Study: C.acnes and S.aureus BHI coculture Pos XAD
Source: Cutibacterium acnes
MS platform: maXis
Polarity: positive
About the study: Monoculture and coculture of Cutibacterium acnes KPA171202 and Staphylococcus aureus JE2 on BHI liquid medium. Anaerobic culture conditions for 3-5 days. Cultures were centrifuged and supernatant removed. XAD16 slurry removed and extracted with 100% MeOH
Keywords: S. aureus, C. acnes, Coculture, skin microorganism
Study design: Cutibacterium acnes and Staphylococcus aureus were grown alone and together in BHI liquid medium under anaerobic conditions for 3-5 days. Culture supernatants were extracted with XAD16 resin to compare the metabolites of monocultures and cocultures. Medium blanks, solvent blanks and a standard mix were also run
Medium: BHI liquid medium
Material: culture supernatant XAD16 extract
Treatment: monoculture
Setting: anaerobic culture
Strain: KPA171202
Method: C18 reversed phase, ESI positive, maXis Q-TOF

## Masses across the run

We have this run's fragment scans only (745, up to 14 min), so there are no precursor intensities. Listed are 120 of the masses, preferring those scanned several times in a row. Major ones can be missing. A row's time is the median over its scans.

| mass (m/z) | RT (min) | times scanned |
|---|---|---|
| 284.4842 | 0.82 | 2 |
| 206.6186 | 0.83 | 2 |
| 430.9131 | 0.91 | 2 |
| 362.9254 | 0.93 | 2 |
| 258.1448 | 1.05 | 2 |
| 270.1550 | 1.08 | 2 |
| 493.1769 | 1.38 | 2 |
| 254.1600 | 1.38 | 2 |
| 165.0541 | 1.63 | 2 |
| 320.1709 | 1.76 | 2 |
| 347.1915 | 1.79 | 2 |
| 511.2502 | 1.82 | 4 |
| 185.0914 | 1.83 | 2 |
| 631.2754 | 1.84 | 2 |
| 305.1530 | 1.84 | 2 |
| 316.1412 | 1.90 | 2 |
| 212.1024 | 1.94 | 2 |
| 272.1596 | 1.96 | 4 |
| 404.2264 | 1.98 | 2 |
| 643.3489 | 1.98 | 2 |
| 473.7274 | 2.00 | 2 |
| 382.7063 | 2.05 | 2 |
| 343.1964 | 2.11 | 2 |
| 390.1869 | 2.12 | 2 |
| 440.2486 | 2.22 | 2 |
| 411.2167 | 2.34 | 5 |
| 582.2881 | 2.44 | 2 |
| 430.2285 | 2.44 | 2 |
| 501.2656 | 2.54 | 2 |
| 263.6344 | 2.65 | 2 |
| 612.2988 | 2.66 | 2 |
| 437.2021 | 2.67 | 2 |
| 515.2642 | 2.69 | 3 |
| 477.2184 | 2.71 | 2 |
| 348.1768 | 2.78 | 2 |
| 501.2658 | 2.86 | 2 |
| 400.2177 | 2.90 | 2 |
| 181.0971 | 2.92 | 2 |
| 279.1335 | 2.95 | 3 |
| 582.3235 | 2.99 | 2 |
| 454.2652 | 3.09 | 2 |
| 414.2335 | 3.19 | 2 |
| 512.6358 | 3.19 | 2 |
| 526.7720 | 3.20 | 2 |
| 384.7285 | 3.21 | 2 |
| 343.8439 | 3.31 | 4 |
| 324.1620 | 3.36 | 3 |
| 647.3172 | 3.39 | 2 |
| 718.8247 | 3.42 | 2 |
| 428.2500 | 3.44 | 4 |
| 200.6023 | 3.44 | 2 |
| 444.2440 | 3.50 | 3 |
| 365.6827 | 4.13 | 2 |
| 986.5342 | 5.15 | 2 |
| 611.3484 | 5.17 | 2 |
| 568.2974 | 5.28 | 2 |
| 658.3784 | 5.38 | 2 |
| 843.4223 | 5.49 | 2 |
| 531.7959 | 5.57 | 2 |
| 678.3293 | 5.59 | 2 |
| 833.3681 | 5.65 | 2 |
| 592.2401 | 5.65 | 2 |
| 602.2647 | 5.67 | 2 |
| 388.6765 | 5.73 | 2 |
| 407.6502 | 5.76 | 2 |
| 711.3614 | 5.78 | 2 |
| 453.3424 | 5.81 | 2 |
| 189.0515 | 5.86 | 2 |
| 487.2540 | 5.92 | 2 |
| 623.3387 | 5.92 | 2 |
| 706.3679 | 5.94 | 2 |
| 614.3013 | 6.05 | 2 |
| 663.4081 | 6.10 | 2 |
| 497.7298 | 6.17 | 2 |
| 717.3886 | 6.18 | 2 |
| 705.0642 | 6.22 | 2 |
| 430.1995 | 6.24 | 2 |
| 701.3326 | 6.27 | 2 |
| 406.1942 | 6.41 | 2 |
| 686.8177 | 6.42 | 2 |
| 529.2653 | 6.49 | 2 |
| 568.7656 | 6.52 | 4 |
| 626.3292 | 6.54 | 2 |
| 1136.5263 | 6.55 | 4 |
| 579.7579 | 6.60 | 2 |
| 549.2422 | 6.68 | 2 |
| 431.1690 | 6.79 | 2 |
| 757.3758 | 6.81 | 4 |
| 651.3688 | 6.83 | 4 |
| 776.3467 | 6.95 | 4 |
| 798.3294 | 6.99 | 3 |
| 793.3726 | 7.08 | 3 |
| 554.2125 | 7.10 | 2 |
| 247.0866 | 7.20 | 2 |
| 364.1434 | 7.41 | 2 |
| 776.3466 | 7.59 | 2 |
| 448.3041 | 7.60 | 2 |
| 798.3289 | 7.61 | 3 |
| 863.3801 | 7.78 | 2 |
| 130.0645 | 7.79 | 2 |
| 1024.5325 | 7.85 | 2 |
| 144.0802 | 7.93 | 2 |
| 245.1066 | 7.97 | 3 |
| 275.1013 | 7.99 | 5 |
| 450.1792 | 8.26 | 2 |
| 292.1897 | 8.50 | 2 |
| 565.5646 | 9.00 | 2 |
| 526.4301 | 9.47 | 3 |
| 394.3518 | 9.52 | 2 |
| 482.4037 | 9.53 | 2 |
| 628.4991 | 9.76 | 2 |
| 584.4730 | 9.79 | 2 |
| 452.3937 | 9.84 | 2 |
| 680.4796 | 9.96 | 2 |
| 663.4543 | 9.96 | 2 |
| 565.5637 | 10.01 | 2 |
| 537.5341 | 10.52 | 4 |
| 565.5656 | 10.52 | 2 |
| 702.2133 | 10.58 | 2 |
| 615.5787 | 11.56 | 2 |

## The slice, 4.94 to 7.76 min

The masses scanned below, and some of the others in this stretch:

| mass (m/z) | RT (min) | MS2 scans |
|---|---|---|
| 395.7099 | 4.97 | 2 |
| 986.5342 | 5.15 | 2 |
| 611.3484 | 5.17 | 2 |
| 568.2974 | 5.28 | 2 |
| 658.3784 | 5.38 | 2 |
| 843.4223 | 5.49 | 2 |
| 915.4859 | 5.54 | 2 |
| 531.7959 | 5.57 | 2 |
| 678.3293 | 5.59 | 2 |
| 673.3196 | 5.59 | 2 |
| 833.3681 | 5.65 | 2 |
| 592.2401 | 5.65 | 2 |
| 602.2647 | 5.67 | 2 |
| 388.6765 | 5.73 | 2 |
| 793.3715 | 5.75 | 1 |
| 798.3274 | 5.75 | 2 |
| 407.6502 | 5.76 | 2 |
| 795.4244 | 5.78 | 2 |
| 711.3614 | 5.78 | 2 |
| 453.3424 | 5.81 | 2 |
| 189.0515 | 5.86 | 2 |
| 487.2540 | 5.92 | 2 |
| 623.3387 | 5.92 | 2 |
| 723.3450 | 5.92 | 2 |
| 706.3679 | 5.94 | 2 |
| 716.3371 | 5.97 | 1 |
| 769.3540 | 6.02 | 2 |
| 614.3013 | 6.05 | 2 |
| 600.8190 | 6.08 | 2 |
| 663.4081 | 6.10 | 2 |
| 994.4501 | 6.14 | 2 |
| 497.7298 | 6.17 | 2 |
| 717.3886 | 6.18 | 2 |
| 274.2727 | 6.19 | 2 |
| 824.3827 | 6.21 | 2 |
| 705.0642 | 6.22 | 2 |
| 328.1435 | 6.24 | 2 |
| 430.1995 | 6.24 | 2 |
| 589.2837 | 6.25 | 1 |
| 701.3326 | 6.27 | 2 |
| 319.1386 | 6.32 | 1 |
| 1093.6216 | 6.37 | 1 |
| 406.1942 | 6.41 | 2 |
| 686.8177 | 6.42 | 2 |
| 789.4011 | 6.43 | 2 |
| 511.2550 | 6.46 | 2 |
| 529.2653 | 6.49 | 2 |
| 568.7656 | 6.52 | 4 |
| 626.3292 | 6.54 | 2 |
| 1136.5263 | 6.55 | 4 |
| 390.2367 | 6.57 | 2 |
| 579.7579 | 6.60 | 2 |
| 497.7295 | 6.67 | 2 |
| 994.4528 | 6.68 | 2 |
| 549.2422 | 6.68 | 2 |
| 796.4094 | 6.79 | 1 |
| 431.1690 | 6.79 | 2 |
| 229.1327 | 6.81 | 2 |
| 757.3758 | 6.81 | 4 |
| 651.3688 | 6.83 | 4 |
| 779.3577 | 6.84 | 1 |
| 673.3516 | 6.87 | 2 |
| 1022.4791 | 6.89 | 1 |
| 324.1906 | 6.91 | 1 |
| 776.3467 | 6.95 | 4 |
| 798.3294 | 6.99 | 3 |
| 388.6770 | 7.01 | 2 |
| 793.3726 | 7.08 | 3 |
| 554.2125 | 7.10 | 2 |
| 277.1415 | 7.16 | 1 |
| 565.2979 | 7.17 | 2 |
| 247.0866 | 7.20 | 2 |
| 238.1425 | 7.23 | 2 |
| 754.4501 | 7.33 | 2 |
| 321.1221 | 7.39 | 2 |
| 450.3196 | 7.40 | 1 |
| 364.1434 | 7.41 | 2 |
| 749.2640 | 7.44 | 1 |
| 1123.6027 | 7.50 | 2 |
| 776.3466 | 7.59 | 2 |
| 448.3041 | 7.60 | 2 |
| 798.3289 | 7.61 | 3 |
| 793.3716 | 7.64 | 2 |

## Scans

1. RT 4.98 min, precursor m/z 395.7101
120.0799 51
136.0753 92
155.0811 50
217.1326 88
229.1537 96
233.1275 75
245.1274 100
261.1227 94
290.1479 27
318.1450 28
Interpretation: Small ions: 136.0753 C8H10NO+, 120.0799 C8H10N+.

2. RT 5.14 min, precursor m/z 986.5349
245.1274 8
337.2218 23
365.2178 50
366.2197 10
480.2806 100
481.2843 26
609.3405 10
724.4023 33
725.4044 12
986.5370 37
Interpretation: [M+H]+ of C51H71N9O11; a weak lead is CCC(C)C(NC(=O)C1CCCN1C(=O)CNC(=O)C1CCCN1C(=O)C(Cc1ccccc1)NC(=O)C1CCCN1C(=O)C(Cc1ccc(O)cc1)NC(=O)C(N)C(C)C)C(=O)N1CCCC1C(=O)O or something close to it. Class: Carboxylic acids and derivatives.

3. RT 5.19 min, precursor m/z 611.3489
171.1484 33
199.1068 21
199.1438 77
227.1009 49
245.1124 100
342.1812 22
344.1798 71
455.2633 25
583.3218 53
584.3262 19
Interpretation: Not annotated.

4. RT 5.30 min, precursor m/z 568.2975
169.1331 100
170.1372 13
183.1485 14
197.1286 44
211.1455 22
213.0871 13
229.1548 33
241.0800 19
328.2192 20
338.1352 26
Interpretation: C26H42N5O9+; most likely C26H41N5O9 as [M+H]+. No structure assigned. Class: Polypeptides.

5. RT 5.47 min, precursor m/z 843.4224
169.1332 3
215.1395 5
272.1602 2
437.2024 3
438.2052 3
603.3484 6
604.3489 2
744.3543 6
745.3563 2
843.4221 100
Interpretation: C38H60N8NaO12+; most likely C38H60N8O12 as [M+Na]+. No structure assigned. This ion alone may not settle the call.

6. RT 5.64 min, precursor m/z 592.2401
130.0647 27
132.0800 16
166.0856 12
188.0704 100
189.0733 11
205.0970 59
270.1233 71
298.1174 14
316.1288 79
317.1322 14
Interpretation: Ion formula probably C30H34N5O8+.
Candidates, with the chance of each: O=C(O)CCC(NC(=O)C(Cc1c[nH]c2ccccc12)NC(=O)C1CCC(=O)N1)C(=O)NC(Cc1ccccc1)C(=O)O as [M+H]+ (in silico), p=6%; NC(CCC(=O)O)C(=O)NC(Cc1c[nH]c2ccccc12)C(=O)NC(CCC(=O)O)C(=O)NC(Cc1ccccc1)C(=O)O as [M+H-H2O]+ (in silico), p=4%; something else, p=90%

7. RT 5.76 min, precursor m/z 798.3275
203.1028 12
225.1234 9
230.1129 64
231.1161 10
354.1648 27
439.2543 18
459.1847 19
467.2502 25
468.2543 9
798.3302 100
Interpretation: Ion formula probably C35H49N7NaO13+. This ion alone may not settle the call.

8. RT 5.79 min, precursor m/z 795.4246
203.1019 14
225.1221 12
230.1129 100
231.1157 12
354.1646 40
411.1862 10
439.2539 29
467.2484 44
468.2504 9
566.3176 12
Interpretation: C36H59N8O12+; most likely C36H58N8O12 as [M+H]+. No structure assigned.
Candidates for C36H58N8O12 [M+H]+, with the chance of each: CCC(C)C(NC(=O)C(CCC(=O)O)NC(=O)C(CC(C)C)NC(=O)C1CCC(=O)N1)C(=O)NC(C(=O)N1CCCC1C(=O)NC(CC(N)=O)C(=O)O)C(C)C (in silico), p=8%; CCC(C)C(NC(=O)C1CCC(=O)N1)C(=O)NC(CCC(=O)O)C(=O)NC(C(=O)NC(C(=O)N1CCCC1C(=O)NC(CC(N)=O)C(=O)O)C(C)C)C(C)CC (in silico), p=3%; something else, p=89%

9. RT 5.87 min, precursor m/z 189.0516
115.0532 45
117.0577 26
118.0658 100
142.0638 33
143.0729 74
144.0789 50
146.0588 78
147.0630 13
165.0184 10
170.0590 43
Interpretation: Small ions: 115.0532 C9H7+.

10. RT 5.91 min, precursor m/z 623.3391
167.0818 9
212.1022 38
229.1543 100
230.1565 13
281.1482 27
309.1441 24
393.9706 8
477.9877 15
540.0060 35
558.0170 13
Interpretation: Ion formula probably C29H47N6O9+.

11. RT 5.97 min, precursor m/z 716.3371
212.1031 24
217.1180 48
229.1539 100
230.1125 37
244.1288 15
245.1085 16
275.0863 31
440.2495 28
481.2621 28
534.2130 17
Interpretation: Not annotated.

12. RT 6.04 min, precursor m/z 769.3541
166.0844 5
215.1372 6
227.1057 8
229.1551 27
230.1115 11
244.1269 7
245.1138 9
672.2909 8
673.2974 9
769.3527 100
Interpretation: Ion formula probably C39H50N6NaO9+. This ion alone may not settle the call.

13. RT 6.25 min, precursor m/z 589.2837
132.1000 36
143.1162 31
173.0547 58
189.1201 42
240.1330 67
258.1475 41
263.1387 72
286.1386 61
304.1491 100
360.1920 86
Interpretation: Small ions: 173.0547 C6H9N2O4+.

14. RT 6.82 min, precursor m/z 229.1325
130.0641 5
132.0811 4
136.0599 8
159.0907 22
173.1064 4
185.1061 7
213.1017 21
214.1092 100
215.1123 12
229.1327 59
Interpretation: [M+H]+ of C14H16N2O, probably Aureusimine B, CC(C)c1ncc(Cc2ccccc2)[nH]c1=O. Class: Diazines.
Candidates for C14H16N2O [M+H]+, with the chance of each: Aureusimine B, CC(C)c1ncc(Cc2ccccc2)[nH]c1=O, p=72%; something else, p=28%

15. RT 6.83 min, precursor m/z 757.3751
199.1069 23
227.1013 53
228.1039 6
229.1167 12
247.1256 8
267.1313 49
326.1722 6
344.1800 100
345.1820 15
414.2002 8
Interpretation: Ion formula probably C37H53N6O11+.

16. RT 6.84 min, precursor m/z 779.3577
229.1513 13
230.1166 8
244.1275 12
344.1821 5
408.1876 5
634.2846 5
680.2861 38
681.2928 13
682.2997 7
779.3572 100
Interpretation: Ion formula probably C37H52N6NaO11+. This ion alone may not settle the call.

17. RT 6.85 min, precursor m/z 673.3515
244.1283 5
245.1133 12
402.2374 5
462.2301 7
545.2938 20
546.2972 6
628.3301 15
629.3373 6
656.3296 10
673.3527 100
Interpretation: Precursor loses CH3NO to 628.3301. C31H50N6NaO9+; most likely C31H50N6O9 as [M+Na]+. No structure assigned.

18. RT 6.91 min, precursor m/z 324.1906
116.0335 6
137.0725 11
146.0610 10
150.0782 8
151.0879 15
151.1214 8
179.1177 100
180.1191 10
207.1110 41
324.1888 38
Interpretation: Ion formula probably C16H26N3O4+.

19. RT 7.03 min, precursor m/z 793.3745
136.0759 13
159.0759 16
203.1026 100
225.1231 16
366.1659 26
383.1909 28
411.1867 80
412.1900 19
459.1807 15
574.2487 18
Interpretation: C35H53N8O13+; most likely C35H49N7O13 as [M+NH4]+. No structure assigned.

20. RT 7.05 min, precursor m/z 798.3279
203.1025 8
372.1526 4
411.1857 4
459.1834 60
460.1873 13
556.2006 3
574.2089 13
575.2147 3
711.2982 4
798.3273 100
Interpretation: Appears at about the same time as scan 19, and the two masses fit one molecule, C35H49N7O13, as [M+NH4]+ there and [M+Na]+ here. The ion is then C35H49N7NaO13+.

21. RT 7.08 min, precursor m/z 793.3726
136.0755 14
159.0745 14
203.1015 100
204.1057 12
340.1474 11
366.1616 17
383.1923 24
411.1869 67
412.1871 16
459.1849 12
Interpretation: C35H53N8O13+; most likely C35H49N7O13 as [M+NH4]+. No structure assigned.

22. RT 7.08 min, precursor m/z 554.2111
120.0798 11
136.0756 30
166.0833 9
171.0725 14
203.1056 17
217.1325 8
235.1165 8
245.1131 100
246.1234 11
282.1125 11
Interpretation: Ion formula probably C28H32N3O9+. This scan alone may not settle the call.

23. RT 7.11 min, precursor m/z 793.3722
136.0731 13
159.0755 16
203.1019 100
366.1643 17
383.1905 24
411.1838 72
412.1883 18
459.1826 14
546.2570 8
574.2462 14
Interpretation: C35H53N8O13+; most likely C35H49N7O13 as [M+NH4]+. No structure assigned.

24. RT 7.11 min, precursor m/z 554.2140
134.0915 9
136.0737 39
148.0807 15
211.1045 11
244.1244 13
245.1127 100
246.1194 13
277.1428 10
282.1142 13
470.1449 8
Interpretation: Ion formula probably C28H32N3O9+. This scan alone may not settle the call.

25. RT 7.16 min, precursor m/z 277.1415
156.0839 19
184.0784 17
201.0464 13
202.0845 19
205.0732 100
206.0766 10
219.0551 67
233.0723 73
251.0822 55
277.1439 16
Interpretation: Ion formula probably C14H22NaO4+. This ion alone may not settle the call. Much of the strong signal is not assigned to this ion.

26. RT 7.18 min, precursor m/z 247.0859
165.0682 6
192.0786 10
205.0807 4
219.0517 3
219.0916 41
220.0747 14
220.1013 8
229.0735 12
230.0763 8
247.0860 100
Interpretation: Precursor loses HCN to 220.0747, CO to 219.0916. C16H11N2O+; most likely C16H10N2O as [M+H]+. No structure assigned.
Candidates for C16H10N2O [M+H]+, with the chance of each: Oc1ccc2ncc3c4ccccc4ncc3c2c1 (in silico), p=6%; Oc1cccc2c1ncc1cnc3ccccc3c12 (in silico), p=6%; Oc1ccc2c(c1)c1ccccc1c1nccnc21 (in silico), p=3%; something else, p=85%

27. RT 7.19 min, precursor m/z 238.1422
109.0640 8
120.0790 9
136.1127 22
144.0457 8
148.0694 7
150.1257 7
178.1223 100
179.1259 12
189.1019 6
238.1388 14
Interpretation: C13H20NO3+; most likely C13H19NO3 as [M+H]+. No structure assigned. This scan alone may not settle the call.

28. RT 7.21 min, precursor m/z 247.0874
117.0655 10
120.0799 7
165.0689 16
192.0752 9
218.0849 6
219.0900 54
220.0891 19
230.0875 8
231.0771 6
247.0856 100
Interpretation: The ion is C16H11N2O+. This scan alone may not settle the call.

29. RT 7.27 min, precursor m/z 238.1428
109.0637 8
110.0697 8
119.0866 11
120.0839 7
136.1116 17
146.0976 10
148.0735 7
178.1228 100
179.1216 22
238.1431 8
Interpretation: C13H20NO3+; most likely C13H19NO3 as [M+H]+. No structure assigned. This scan alone may not settle the call.

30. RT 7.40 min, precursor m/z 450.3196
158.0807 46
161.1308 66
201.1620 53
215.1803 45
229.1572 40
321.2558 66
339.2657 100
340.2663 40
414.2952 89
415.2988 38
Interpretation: [M+H]+ of C26H43NO5; best candidate, uncertain: Glycoursodeoxycholic acid, CC(CCC(=O)NCC(=O)O)C1CCC2C3C(O)CC4CC(O)CCC4(C)C3CCC12C. Class: Steroids and steroid derivatives.
Candidates for C26H43NO5 [M+H]+, with the chance of each: Glycoursodeoxycholic acid, CC(CCC(=O)NCC(=O)O)C1CCC2C3C(O)CC4CC(O)CCC4(C)C3CCC12C, p=52%; glycodeoxycholic acid, CC(CCC(=O)NCC(=O)O)C1CCC2C3CCC4CC(O)CCC4(C)C3CC(O)C12C, p=3%; something else, p=45%

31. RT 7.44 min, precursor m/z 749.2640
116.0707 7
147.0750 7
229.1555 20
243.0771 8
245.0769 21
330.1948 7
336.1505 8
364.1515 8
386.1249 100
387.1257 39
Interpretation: C48H34N6NaO2+; most likely C24H17N3O as [2M+Na]+. No structure assigned. Class: Indoles and derivatives. This ion alone may not settle the call.

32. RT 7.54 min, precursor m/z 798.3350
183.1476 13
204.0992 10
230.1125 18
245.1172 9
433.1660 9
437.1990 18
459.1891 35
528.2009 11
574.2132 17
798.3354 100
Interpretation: No confident match or formula.

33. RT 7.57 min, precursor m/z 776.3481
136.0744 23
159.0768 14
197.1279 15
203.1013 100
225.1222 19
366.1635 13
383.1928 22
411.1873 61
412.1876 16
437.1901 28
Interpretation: C35H50N7O13+; most likely C35H49N7O13 as [M+H]+. No structure assigned. Class: Polypeptides.

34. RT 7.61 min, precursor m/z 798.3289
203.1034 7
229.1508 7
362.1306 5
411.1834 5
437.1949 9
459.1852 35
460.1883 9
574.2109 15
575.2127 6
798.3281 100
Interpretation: Elutes with scan 33, and together they fit one molecule, C35H49N7O13, as [M+H]+ there and [M+Na]+ here. That would make the ion C35H49N7NaO13+.

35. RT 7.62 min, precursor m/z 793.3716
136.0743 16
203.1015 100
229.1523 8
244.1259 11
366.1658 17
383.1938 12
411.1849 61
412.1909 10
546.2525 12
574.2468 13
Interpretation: Comes out with scan 33, and together they fit one molecule, C35H49N7O13, as [M+H]+ there and [M+NH4]+ here. That would make the ion C35H53N8O13+.

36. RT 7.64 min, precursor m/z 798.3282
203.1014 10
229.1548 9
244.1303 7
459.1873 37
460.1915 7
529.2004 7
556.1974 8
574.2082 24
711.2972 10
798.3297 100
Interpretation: Elutes with scan 33, and together they fit one molecule, C35H49N7O13, as [M+H]+ there and [M+Na]+ here. The ion is then C35H49N7NaO13+.

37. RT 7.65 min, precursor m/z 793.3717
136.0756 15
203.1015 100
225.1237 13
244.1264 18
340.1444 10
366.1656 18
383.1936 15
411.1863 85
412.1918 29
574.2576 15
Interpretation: Elutes with scan 33, and together they fit one molecule, C35H49N7O13, as [M+H]+ there and [M+NH4]+ here. That would make the ion C35H53N8O13+.

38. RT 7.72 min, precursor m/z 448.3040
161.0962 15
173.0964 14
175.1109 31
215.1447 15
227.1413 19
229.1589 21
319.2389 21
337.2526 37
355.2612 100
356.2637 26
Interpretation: C26H42NO5+; most likely C26H41NO5 as [M+H]+. No structure assigned. Class: Steroids and steroid derivatives.
Candidates for C26H41NO5 [M+H]+, with the chance of each: 7-oxo-glycolithocholate, CC(CCC(=O)NCC(=O)O)C1CCC2C3C(=O)CC4CC(O)CCC4(C)C3CCC12C, p=11%; CC(CCC(=O)NCC(=O)O)C1CCC2C3CC(=O)C4CC(O)CCC4(C)C3CCC12C (in silico), p=6%; something else, p=83%

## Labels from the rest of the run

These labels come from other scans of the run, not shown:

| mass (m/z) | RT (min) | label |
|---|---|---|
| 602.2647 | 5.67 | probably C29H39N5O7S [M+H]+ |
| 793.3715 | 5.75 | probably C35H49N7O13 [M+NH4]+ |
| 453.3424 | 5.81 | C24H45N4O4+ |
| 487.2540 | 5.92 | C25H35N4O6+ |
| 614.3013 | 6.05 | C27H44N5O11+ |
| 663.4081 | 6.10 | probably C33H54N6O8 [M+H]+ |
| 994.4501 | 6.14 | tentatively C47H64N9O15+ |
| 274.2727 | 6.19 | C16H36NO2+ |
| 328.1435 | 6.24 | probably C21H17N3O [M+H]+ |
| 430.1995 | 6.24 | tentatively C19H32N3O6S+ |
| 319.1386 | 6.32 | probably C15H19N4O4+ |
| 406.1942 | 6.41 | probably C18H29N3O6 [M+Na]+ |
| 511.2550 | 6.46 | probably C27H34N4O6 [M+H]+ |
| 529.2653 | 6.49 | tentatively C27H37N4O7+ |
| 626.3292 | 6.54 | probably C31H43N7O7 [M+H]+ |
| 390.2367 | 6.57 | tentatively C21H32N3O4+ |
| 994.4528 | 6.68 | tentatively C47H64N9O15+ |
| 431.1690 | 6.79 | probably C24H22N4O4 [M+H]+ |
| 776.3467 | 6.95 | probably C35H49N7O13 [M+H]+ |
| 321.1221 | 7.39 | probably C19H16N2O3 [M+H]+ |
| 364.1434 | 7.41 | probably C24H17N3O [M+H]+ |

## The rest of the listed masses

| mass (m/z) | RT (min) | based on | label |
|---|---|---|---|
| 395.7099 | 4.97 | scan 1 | no label |
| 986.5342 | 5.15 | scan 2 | tentatively CCC(C)C(NC(=O)C1CCCN1C(=O)CNC(=O)C1CCCN1C(=O)C(Cc1ccccc1)NC(=O)C1CCCN1C(=O)C(Cc1ccc(O)cc1)NC(=O)C(N)C(C)C)C(=O)N1CCCC1C(=O)O or an isomer, C51H71N9O11 [M+H]+ |
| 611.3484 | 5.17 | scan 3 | no label |
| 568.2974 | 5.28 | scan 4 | probably C26H41N5O9 [M+H]+ |
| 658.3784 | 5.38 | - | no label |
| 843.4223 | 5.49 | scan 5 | probably C38H60N8O12 [M+Na]+ |
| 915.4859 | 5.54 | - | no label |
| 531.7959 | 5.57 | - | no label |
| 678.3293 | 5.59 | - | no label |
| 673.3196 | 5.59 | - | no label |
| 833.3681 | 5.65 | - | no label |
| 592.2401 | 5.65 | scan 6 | tentatively C30H34N5O8+ |
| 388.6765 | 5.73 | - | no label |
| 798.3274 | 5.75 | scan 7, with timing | probably [M+Na]+ of the molecule that gives 793.3715 (C35H49N7O13) |
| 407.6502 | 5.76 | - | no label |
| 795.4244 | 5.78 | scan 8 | probably C36H58N8O12 [M+H]+ |
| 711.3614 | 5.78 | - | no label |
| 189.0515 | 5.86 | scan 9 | no label |
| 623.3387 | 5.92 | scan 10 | tentatively C29H47N6O9+ |
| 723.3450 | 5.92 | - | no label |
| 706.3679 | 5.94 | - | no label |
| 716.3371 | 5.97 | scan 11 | no label |
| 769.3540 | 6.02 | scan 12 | tentatively C39H50N6NaO9+ |
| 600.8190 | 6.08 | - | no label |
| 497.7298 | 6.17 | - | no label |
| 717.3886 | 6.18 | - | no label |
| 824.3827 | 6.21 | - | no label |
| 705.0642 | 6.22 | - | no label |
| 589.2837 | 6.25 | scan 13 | no label |
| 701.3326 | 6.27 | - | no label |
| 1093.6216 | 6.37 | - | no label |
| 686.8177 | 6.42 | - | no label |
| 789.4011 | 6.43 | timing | probably [2M+Na]+ of the molecule that gives 406.1942 (C18H29N3O6) |
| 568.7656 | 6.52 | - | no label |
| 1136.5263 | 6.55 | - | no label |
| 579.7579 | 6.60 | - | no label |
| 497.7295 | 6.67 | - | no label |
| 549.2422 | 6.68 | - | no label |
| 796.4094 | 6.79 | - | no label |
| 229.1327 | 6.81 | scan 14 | likely Aureusimine B, C14H16N2O [M+H]+ |
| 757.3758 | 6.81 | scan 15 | tentatively C37H53N6O11+ |
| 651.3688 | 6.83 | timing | probably [M+H]+ of the molecule that gives 673.3516 (C31H50N6O9) |
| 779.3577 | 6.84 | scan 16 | tentatively C37H52N6NaO11+ |
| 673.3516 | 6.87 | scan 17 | probably C31H50N6O9 [M+Na]+ |
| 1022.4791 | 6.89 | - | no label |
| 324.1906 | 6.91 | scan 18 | tentatively C16H26N3O4+ |
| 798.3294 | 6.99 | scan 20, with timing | probably [M+Na]+ of the molecule that gives 793.3726 (C35H49N7O13) |
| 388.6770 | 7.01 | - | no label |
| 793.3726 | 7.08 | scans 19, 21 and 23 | probably C35H49N7O13 [M+NH4]+ |
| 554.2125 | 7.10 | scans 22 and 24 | tentatively C28H32N3O9+ |
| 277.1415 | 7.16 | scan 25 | tentatively C14H22NaO4+ (the spectrum may be mixed) |
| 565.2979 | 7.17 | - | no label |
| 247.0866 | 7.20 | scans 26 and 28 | probably C16H10N2O [M+H]+ |
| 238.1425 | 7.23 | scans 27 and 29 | probably C13H19NO3 [M+H]+ |
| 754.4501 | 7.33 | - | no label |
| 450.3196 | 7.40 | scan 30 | tentatively Glycoursodeoxycholic acid, C26H43NO5 [M+H]+ |
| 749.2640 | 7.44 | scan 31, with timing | probably [2M+Na]+ of the molecule that gives 364.1434 (C24H17N3O) |
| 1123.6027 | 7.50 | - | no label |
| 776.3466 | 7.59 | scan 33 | probably C35H49N7O13 [M+H]+ |
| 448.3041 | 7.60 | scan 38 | probably C26H41NO5 [M+H]+ |
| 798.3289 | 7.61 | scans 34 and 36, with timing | probably [M+Na]+ of the molecule that gives 776.3466 (C35H49N7O13) |
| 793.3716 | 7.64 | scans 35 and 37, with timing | probably [M+NH4]+ of the molecule that gives 776.3466 (C35H49N7O13) |

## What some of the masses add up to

- At 5.75 min, 2 masses probably come from one molecule, C35H49N7O13: 793.3715 [M+NH4]+ and 798.3274 [M+Na]+.
- At 6.41 min, 2 masses probably come from one molecule, C18H29N3O6: 406.1942 [M+Na]+ and 789.4011 [2M+Na]+.
- At 6.87 min, 2 masses probably come from one molecule, C31H50N6O9: 673.3516 [M+Na]+ and 651.3688 [M+H]+.
- At 7.08 min, 2 masses probably come from one molecule, C35H49N7O13: 793.3726 [M+NH4]+ and 798.3294 [M+Na]+.
- At 7.41 min, 2 masses probably come from one molecule, C24H17N3O: 364.1434 [M+H]+ and 749.2640 [2M+Na]+.
- At 7.59 min, 3 masses probably come from one molecule, C35H49N7O13: 776.3466 [M+H]+, 798.3289 [M+Na]+ and 793.3716 [M+NH4]+.